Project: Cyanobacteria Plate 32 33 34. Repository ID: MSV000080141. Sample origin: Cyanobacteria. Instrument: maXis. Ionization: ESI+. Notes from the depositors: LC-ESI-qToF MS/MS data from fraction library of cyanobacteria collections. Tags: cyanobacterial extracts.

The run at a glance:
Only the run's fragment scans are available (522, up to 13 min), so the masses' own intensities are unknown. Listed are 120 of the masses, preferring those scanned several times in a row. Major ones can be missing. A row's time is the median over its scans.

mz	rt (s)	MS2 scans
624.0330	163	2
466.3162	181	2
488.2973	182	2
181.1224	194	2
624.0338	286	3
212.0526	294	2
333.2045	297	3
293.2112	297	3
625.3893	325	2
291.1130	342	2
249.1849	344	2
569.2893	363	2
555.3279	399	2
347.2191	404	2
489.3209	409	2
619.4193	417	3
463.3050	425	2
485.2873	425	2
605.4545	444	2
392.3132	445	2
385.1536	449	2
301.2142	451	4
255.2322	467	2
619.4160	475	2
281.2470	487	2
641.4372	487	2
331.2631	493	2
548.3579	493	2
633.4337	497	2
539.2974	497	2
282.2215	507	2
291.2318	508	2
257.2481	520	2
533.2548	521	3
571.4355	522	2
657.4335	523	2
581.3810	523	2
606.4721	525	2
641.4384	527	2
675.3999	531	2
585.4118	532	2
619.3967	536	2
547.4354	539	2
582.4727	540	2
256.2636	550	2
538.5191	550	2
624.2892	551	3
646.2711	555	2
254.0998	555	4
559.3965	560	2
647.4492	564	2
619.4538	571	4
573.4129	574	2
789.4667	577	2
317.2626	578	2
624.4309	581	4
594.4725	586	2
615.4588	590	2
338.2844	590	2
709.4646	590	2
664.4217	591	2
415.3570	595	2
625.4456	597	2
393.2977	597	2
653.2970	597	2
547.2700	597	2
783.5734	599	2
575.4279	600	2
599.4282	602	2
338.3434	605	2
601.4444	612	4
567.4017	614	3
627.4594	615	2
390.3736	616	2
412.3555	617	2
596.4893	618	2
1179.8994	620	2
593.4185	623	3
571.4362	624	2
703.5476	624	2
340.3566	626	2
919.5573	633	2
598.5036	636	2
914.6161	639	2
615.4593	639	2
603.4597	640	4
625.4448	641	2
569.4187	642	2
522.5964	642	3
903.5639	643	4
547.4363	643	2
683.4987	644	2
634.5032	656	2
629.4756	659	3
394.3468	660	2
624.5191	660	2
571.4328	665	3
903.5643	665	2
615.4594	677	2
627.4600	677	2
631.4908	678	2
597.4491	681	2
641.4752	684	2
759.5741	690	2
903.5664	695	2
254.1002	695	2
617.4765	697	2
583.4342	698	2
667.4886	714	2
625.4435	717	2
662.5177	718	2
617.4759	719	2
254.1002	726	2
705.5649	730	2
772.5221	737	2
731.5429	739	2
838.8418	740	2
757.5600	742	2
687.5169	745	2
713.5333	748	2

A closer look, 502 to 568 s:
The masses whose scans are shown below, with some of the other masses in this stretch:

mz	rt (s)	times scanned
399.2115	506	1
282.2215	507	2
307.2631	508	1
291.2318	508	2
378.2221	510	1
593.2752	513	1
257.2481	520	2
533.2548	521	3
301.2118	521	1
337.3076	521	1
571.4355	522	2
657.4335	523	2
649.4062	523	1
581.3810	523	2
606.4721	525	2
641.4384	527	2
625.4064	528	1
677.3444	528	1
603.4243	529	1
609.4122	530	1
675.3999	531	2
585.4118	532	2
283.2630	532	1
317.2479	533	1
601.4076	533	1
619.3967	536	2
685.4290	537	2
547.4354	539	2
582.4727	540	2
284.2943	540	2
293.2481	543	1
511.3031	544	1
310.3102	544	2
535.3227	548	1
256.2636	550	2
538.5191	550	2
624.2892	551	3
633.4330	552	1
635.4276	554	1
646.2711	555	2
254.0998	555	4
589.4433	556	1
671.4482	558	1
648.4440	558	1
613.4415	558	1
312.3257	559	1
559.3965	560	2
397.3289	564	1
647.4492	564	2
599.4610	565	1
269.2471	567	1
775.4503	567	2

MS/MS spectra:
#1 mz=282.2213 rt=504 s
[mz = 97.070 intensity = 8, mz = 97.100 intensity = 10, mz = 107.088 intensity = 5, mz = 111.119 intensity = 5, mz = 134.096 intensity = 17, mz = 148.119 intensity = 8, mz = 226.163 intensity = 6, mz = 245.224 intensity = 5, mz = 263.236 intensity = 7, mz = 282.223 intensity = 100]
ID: Composition C20H28N+; not identified further. This scan alone may not settle the call.

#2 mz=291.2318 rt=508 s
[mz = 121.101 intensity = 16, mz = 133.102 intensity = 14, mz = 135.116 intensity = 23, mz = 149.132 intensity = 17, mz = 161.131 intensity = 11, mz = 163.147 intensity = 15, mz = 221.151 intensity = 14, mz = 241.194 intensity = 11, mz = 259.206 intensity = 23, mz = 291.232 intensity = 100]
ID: Tentatively the lipid FA 18:4 methyl ester (C19H30O2, [M+H]+). (p = 0.54).
Peak formulas, by exact mass:
291.232 C19H31O2+ (precursor)
259.206 C18H27O+ (loss of CH4O)
241.194 C18H25+
163.147 C12H19+
149.132 C11H17+
135.116 C10H15+
133.102 C10H13+
121.101 C9H13+

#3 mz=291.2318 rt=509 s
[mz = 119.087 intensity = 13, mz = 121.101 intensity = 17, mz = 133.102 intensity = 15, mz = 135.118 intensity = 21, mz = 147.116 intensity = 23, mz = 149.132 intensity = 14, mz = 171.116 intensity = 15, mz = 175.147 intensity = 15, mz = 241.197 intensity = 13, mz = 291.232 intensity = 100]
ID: Ion formula probably C19H31O2+. (p = 0.80).
Peak formulas, by exact mass:
291.232 C19H31O2+ (precursor)
241.197 C18H25+
175.147 C13H19+
149.132 C11H17+
147.116 C11H15+
135.118 C10H15+
133.102 C10H13+
121.101 C9H13+

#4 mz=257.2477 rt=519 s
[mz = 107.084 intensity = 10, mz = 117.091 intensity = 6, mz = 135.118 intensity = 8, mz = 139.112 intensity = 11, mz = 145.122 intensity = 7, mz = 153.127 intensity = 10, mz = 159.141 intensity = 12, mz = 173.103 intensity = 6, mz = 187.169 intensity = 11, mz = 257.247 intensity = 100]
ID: C16H33O2+; most likely C16H32O2 as [M+H]+. No structure assigned.

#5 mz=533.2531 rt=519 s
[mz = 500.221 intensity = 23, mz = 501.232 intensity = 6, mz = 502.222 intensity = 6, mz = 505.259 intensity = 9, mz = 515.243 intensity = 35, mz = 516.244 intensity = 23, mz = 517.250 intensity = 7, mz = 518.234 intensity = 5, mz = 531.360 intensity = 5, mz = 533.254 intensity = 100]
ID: Ion formula probably C33H33N4O3+. This scan alone may not settle the call. (p = 0.67).
Peak formulas, by exact mass:
533.254 C33H33N4O3+ (precursor)
518.234 C32H30N4O3+•
515.243 C33H31N4O2+ (loss of H2O)
505.259 C32H33N4O2+ (loss of CO)
500.221 C32H28N4O2+•

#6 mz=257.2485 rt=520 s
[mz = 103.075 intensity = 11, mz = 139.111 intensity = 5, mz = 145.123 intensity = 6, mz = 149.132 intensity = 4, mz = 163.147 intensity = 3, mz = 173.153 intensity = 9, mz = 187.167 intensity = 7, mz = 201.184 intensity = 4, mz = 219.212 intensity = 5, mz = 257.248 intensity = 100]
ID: Ion formula probably C16H33O2+. (p = 0.80).
Peak formulas, by exact mass:
257.248 C16H33O2+ (precursor)
201.184 C12H25O2+ (loss of C4H8)
173.153 C10H21O2+ (loss of C6H12)
145.123 C8H17O2+
139.111 C9H15O+
103.075 C5H11O2+

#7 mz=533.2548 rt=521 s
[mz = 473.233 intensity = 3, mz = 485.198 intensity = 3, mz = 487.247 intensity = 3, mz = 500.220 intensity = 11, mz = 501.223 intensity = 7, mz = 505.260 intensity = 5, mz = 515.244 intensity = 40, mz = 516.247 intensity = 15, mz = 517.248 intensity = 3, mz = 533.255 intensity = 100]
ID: Ion formula probably C33H33N4O3+. (p = 0.60).
Peak formulas, by exact mass:
533.255 C33H33N4O3+ (precursor)
515.244 C33H31N4O2+ (loss of H2O)
505.260 C32H33N4O2+ (loss of CO)
500.220 C32H28N4O2+•
487.247 C32H31N4O+ (loss of CH2O2)
485.198 C31H25N4O2+
473.233 C31H29N4O+ (loss of C2H4O2)

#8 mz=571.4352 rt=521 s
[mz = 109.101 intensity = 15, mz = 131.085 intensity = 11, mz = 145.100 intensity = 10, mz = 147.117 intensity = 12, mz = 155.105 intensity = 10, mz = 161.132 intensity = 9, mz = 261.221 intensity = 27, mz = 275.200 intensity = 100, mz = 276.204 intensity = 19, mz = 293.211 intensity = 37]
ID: Ion formula probably C36H59O5+. (p = 0.70).
Peak formulas, by exact mass:
293.211 C18H29O3+
275.200 C18H27O2+
261.221 C18H29O+
161.132 C12H17+
147.117 C11H15+
131.085 C10H11+
109.101 C8H13+

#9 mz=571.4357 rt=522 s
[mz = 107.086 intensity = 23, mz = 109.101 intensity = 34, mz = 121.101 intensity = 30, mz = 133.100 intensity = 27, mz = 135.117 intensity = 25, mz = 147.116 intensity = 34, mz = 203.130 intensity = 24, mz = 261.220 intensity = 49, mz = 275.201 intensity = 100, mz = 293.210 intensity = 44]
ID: Ion formula probably C36H59O5+. (p = 0.70).
Peak formulas, by exact mass:
293.210 C18H29O3+
275.201 C18H27O2+
261.220 C18H29O+
147.116 C11H15+
135.117 C10H15+
133.100 C10H13+
121.101 C9H13+
109.101 C8H13+
107.086 C8H11+

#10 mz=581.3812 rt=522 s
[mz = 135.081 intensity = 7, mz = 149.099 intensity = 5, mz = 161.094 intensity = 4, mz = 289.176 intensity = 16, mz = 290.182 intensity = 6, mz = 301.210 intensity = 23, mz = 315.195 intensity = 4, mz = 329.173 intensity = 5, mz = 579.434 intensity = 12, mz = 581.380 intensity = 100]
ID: Small ions: 135.081 C9H11O+.

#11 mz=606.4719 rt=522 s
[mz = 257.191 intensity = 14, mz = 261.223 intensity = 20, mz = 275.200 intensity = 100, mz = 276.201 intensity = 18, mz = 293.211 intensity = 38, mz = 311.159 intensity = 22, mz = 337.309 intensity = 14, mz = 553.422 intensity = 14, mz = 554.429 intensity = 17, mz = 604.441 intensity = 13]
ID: Ion formula probably C36H64NO6+. (p = 0.54).
Peak formulas, by exact mass:
554.429 C36H58O4+•
553.422 C36H57O4+ (loss of 2 H2O + NH3)
337.309 C22H41O2+
293.211 C18H29O3+
275.200 C18H27O2+
261.223 C18H29O+
257.191 C18H25O+

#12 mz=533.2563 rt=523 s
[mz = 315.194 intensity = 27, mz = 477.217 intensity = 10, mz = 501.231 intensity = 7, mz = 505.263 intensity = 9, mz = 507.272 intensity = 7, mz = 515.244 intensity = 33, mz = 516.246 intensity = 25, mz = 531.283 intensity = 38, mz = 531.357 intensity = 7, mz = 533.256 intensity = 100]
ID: C33H33N4O3+; most likely C33H32N4O3 as [M+H]+. No structure assigned. (p = 0.75). Likely class: Tetrapyrroles and derivatives. This scan alone may not settle the call.
Peak formulas, by exact mass:
533.256 C33H33N4O3+ (precursor)
515.244 C33H31N4O2+ (loss of H2O)
505.263 C32H33N4O2+ (loss of CO)
501.231 C32H29N4O2+ (loss of CH4O)
477.217 C31H29N2O3+ (loss of C2H4N2)

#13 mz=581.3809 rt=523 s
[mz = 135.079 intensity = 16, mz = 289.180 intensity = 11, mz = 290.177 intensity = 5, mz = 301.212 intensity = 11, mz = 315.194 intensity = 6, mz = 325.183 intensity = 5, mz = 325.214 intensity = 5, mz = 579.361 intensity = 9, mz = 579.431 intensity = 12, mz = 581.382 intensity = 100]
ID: No confident match or formula.

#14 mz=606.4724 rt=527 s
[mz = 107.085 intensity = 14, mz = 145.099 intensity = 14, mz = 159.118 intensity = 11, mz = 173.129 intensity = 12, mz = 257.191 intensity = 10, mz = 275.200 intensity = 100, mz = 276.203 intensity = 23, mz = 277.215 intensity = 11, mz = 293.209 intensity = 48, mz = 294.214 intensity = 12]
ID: Ion formula probably C36H64NO6+. (p = 0.76).
Peak formulas, by exact mass:
293.209 C18H29O3+
277.215 C18H29O2+
275.200 C18H27O2+
257.191 C18H25O+
107.085 C8H11+

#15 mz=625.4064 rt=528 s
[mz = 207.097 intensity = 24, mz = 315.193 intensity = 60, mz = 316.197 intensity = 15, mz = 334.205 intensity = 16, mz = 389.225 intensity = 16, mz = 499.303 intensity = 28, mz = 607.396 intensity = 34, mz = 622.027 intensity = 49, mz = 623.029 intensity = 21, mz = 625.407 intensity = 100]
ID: Precursor loses H2O to 607.396.

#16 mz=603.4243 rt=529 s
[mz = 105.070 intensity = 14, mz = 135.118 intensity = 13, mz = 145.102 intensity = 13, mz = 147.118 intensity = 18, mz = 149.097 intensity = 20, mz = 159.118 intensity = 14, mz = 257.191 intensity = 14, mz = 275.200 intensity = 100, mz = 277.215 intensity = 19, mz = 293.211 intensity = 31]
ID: Ion formula probably C36H59O7+. (p = 0.66).
Peak formulas, by exact mass:
293.211 C18H29O3+
277.215 C18H29O2+
275.200 C18H27O2+
257.191 C18H25O+
159.118 C12H15+
149.097 C10H13O+
145.102 C11H13+
105.070 C8H9+

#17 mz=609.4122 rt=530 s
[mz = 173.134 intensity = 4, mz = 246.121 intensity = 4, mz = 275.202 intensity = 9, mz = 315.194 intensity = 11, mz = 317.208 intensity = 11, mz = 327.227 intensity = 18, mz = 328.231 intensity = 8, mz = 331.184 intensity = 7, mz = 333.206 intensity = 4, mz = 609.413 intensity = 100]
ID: C36H58NaO6+; most likely C36H58O6 as [M+Na]+. No structure assigned. Another ion of the same compound would help confirm this. (p = 0.75).
Peak formulas, by exact mass:
609.413 C36H58NaO6+ (precursor)
333.206 C20H29O4+
327.227 C20H32NaO2+
317.208 C18H30NaO3+
275.202 C18H27O2+
246.121 C13H19NaO3+•

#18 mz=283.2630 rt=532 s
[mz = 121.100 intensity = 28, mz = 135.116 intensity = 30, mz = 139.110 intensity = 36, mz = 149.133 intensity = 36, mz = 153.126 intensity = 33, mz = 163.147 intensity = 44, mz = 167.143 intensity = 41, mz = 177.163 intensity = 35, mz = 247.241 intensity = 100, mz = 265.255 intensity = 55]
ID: C18H35O2+; most likely C18H34O2 as [M+H]+. No structure assigned. (p = 0.81). Likely class: Fatty Acyls.
Peak formulas, by exact mass:
247.241 C18H31+ (loss of 2 H2O)
167.143 C11H19O+
153.126 C10H17O+
149.133 C11H17+
135.116 C10H15+
121.100 C9H13+

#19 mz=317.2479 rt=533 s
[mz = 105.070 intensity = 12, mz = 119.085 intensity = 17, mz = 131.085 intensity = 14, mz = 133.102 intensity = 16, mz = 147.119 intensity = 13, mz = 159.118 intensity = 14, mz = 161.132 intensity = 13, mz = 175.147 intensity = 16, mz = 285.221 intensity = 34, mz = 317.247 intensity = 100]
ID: Tentatively the lipid FA 20:5 methyl ester (C21H32O2, [M+H]+). (p = 0.59).
Peak formulas, by exact mass:
317.247 C21H33O2+ (precursor)
285.221 C20H29O+ (loss of CH4O)
175.147 C13H19+
161.132 C12H17+
159.118 C12H15+
133.102 C10H13+
131.085 C10H11+
119.085 C9H11+
105.070 C8H9+

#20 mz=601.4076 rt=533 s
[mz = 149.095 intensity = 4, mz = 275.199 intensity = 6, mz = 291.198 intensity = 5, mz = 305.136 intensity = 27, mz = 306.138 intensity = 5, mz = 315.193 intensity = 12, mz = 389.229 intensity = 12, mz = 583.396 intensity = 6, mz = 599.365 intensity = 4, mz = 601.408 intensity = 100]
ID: Precursor loses H2O to 583.396.

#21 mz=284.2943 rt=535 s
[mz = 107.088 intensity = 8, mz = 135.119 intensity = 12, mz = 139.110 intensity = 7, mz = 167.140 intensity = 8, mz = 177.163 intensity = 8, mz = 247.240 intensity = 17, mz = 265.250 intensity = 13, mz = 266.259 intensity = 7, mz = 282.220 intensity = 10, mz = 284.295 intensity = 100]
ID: Composition C18H38NO+; not identified further. This scan alone may not settle the call.

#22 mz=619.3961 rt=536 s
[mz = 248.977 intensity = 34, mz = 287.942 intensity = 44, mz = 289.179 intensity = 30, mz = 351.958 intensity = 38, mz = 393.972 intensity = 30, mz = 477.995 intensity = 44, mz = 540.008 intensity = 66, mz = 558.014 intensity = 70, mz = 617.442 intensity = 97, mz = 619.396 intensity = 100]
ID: Ion formula probably C39H55O6+. The call may need more than this one scan. Much of the strong signal is not assigned to this ion.

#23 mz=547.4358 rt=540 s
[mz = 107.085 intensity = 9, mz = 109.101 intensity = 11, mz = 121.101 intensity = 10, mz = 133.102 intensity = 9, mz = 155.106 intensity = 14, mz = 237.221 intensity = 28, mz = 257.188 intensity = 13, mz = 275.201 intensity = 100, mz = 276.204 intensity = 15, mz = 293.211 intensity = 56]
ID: Composition C34H59O5+; not identified further. (p = 0.92).
Peak formulas, by exact mass:
293.211 C18H29O3+
275.201 C18H27O2+
237.221 C16H29O+
155.106 C9H15O2+
133.102 C10H13+
121.101 C9H13+
109.101 C8H13+
107.085 C8H11+

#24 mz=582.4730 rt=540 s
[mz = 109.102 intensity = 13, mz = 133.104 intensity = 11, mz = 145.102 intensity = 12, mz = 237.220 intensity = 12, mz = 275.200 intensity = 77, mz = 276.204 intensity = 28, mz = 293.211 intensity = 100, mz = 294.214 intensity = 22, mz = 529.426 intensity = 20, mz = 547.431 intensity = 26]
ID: C34H64NO6+; most likely C34H60O6 as [M+NH4]+. No structure assigned. (p = 0.92).
Peak formulas, by exact mass:
529.426 C34H57O4+ (loss of 2 H2O + NH3)
293.211 C18H29O3+
275.200 C18H27O2+
237.220 C16H29O+
109.102 C8H13+

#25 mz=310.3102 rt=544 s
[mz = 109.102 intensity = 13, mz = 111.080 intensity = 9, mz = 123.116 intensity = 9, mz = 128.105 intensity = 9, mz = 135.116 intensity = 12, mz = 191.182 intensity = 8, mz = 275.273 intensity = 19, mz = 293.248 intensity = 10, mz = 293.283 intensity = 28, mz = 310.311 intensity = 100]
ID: Ion formula probably C20H40NO+.

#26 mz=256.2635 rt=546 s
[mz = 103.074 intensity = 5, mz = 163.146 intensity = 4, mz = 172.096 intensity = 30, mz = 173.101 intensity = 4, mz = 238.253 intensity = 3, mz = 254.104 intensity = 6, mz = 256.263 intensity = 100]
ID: Ion formula probably C16H34NO+.

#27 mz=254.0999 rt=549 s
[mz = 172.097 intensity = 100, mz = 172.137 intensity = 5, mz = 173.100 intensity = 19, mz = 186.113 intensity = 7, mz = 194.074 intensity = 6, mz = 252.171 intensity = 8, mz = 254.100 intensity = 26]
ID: C10H17NNaO5+; most likely C10H17NO5 as [M+Na]+. No structure assigned. (p = 0.91). Likely class: Carboxylic acids and derivatives.
Peak formulas, by exact mass:
254.100 C10H17NNaO5+ (precursor)
186.113 C9H16NO3+ (loss of CHNaO2)
172.097 C8H14NO3+ (loss of C2H3NaO2)
Structure candidates for C10H17NO5 [M+Na]+, most likely first:
2-[acetyl(2-acetyloxyethyl)amino]ethyl acetate, CC(=O)OCCN(CCOC(C)=O)C(C)=O, p=0.42
(2-acetamido-3-acetyloxybutyl) acetate, CC(=O)NC(COC(C)=O)C(C)OC(C)=O, p=0.04
CC(=O)OCC(COC(C)=O)N(C)C(C)=O (in silico), p=0.03
something else, p=0.51

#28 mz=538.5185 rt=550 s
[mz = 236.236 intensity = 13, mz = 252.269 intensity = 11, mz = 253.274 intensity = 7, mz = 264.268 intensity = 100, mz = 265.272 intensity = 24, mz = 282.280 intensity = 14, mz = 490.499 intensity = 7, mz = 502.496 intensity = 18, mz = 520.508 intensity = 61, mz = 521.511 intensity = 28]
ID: Cer 18:1;O2/16:0, C34H67NO3, [M+H]+; ceramide by its class-specific fragments.
Peak formulas, by exact mass:
520.508 C34H66NO2+ (loss of H2O)
502.496 C34H64NO+ (loss of 2 H2O)
490.499 C33H64NO+ (loss of CH4O2)
282.280 C18H36NO+
264.268 C18H34N+
252.269 C17H34N+
236.236 C16H30N+

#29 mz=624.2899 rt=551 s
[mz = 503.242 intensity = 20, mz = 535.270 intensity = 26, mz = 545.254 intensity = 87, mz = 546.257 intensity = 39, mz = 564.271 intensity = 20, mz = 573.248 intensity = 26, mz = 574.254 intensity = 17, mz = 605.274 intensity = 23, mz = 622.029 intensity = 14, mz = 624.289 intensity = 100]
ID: Precursor loses C2H4O2 to 564.271.

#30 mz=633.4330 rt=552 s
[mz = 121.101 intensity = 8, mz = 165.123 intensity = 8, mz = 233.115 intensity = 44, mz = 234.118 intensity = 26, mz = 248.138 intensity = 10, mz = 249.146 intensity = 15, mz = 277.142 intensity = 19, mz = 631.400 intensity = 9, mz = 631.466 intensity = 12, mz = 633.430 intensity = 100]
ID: Small ions: 165.123 C6H17N2O3+, 121.101 C9H13+.

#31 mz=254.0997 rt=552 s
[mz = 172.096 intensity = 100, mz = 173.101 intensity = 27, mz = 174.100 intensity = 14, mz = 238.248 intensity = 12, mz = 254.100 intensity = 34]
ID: C10H17NNaO5+; most likely C10H17NO5 as [M+Na]+. No structure assigned. This scan alone may not settle the call. (p = 0.71).
Peak formulas, by exact mass:
254.100 C10H17NNaO5+ (precursor)
172.096 C8H14NO3+ (loss of C2H3NaO2)
Structure candidates for C10H17NO5 [M+Na]+, most likely first:
2-[acetyl(2-acetyloxyethyl)amino]ethyl acetate, CC(=O)OCCN(CCOC(C)=O)C(C)=O, p=0.35
something else, p=0.65

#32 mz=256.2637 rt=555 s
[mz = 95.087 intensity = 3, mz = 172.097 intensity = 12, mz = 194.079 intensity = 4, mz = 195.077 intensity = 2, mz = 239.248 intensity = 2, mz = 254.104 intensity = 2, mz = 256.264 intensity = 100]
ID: Ion formula probably C16H34NO+. This scan alone may not settle the call.

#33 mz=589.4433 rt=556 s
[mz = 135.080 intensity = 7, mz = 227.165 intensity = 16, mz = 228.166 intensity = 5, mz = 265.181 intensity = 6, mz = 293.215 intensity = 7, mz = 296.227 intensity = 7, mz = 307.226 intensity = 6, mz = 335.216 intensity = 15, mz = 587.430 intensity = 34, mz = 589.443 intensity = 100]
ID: Formula candidates: C31H61N2O8+ 0.24.

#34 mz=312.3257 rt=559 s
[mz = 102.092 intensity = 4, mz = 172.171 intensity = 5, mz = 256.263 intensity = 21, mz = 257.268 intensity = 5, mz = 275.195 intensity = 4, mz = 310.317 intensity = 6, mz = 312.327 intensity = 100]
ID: Composition C20H42NO+; not identified further. This scan alone may not settle the call.

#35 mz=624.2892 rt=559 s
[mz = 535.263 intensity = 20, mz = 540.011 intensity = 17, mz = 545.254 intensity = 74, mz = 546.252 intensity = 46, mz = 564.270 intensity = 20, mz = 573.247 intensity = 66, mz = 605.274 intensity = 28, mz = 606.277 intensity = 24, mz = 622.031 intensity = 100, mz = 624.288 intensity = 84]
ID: Precursor loses H2O to 606.277, C2H4O2 to 564.270.

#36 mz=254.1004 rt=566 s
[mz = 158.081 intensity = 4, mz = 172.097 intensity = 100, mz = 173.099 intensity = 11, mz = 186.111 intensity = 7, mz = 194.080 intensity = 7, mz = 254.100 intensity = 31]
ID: C10H17NNaO5+; most likely C10H17NO5 as [M+Na]+. No structure assigned. (p = 0.91). Likely class: Carboxylic acids and derivatives.
Peak formulas, by exact mass:
254.100 C10H17NNaO5+ (precursor)
194.080 C10H12NO3+
172.097 C8H14NO3+ (loss of C2H3NaO2)
158.081 C7H12NO3+ (loss of C3H5NaO2)
Structure candidates for C10H17NO5 [M+Na]+, most likely first:
2-[acetyl(2-acetyloxyethyl)amino]ethyl acetate, CC(=O)OCCN(CCOC(C)=O)C(C)=O, p=0.42
(2-acetamido-3-acetyloxybutyl) acetate, CC(=O)NC(COC(C)=O)C(C)OC(C)=O, p=0.04
CC(=O)OCC(COC(C)=O)N(C)C(C)=O (in silico), p=0.03
something else, p=0.51

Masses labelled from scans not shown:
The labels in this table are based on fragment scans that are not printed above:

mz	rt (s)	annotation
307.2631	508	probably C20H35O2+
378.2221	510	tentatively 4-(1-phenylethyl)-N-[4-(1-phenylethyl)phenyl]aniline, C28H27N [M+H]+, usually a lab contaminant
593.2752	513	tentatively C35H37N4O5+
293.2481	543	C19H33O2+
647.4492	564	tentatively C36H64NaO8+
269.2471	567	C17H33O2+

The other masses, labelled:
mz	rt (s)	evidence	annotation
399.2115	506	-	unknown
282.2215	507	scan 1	probably C20H28N+
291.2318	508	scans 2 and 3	tentatively FA 18:4 methyl ester, C19H30O2 [M+H]+
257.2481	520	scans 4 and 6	probably C16H32O2 [M+H]+
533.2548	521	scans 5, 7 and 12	probably C33H32N4O3 [M+H]+
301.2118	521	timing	probably [M+2Na-H]+ of the molecule that gives 257.2481 (C16H32O2)
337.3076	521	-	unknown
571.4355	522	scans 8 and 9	tentatively C36H59O5+
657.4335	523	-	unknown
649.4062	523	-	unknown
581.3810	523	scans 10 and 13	unknown
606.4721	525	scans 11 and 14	tentatively C36H64NO6+
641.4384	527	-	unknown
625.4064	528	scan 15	unknown
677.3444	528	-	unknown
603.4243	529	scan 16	tentatively C36H59O7+
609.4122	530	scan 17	probably C36H58O6 [M+Na]+
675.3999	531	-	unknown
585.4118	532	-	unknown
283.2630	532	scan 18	probably C18H34O2 [M+H]+
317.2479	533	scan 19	tentatively FA 20:5 methyl ester, C21H32O2 [M+H]+
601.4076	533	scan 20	unknown
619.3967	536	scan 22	tentatively C39H55O6+ (the spectrum may be mixed)
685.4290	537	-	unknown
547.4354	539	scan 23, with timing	probably [M+H-H2O]+ of the molecule that gives 582.4727 (C34H60O6)
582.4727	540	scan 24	probably C34H60O6 [M+NH4]+
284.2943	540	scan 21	probably C18H38NO+
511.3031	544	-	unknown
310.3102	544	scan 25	tentatively C20H40NO+
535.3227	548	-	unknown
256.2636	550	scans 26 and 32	tentatively C16H34NO+
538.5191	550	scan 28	Cer 18:1;O2/16:0, C34H67NO3 [M+H]+
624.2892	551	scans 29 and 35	unknown
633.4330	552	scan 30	unknown
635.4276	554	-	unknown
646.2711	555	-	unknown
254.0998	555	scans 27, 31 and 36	probably C10H17NO5 [M+Na]+
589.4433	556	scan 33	unknown
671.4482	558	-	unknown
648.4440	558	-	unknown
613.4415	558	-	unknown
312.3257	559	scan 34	probably C20H42NO+
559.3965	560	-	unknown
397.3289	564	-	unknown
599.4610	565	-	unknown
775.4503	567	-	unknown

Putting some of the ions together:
- At 520 s, 2 masses probably come from one molecule, C16H32O2: 257.2481 [M+H]+ and 301.2118 [M+2Na-H]+.
- At 540 s, 2 masses probably come from one molecule, C34H60O6: 582.4727 [M+NH4]+ and 547.4354 [M+H-H2O]+.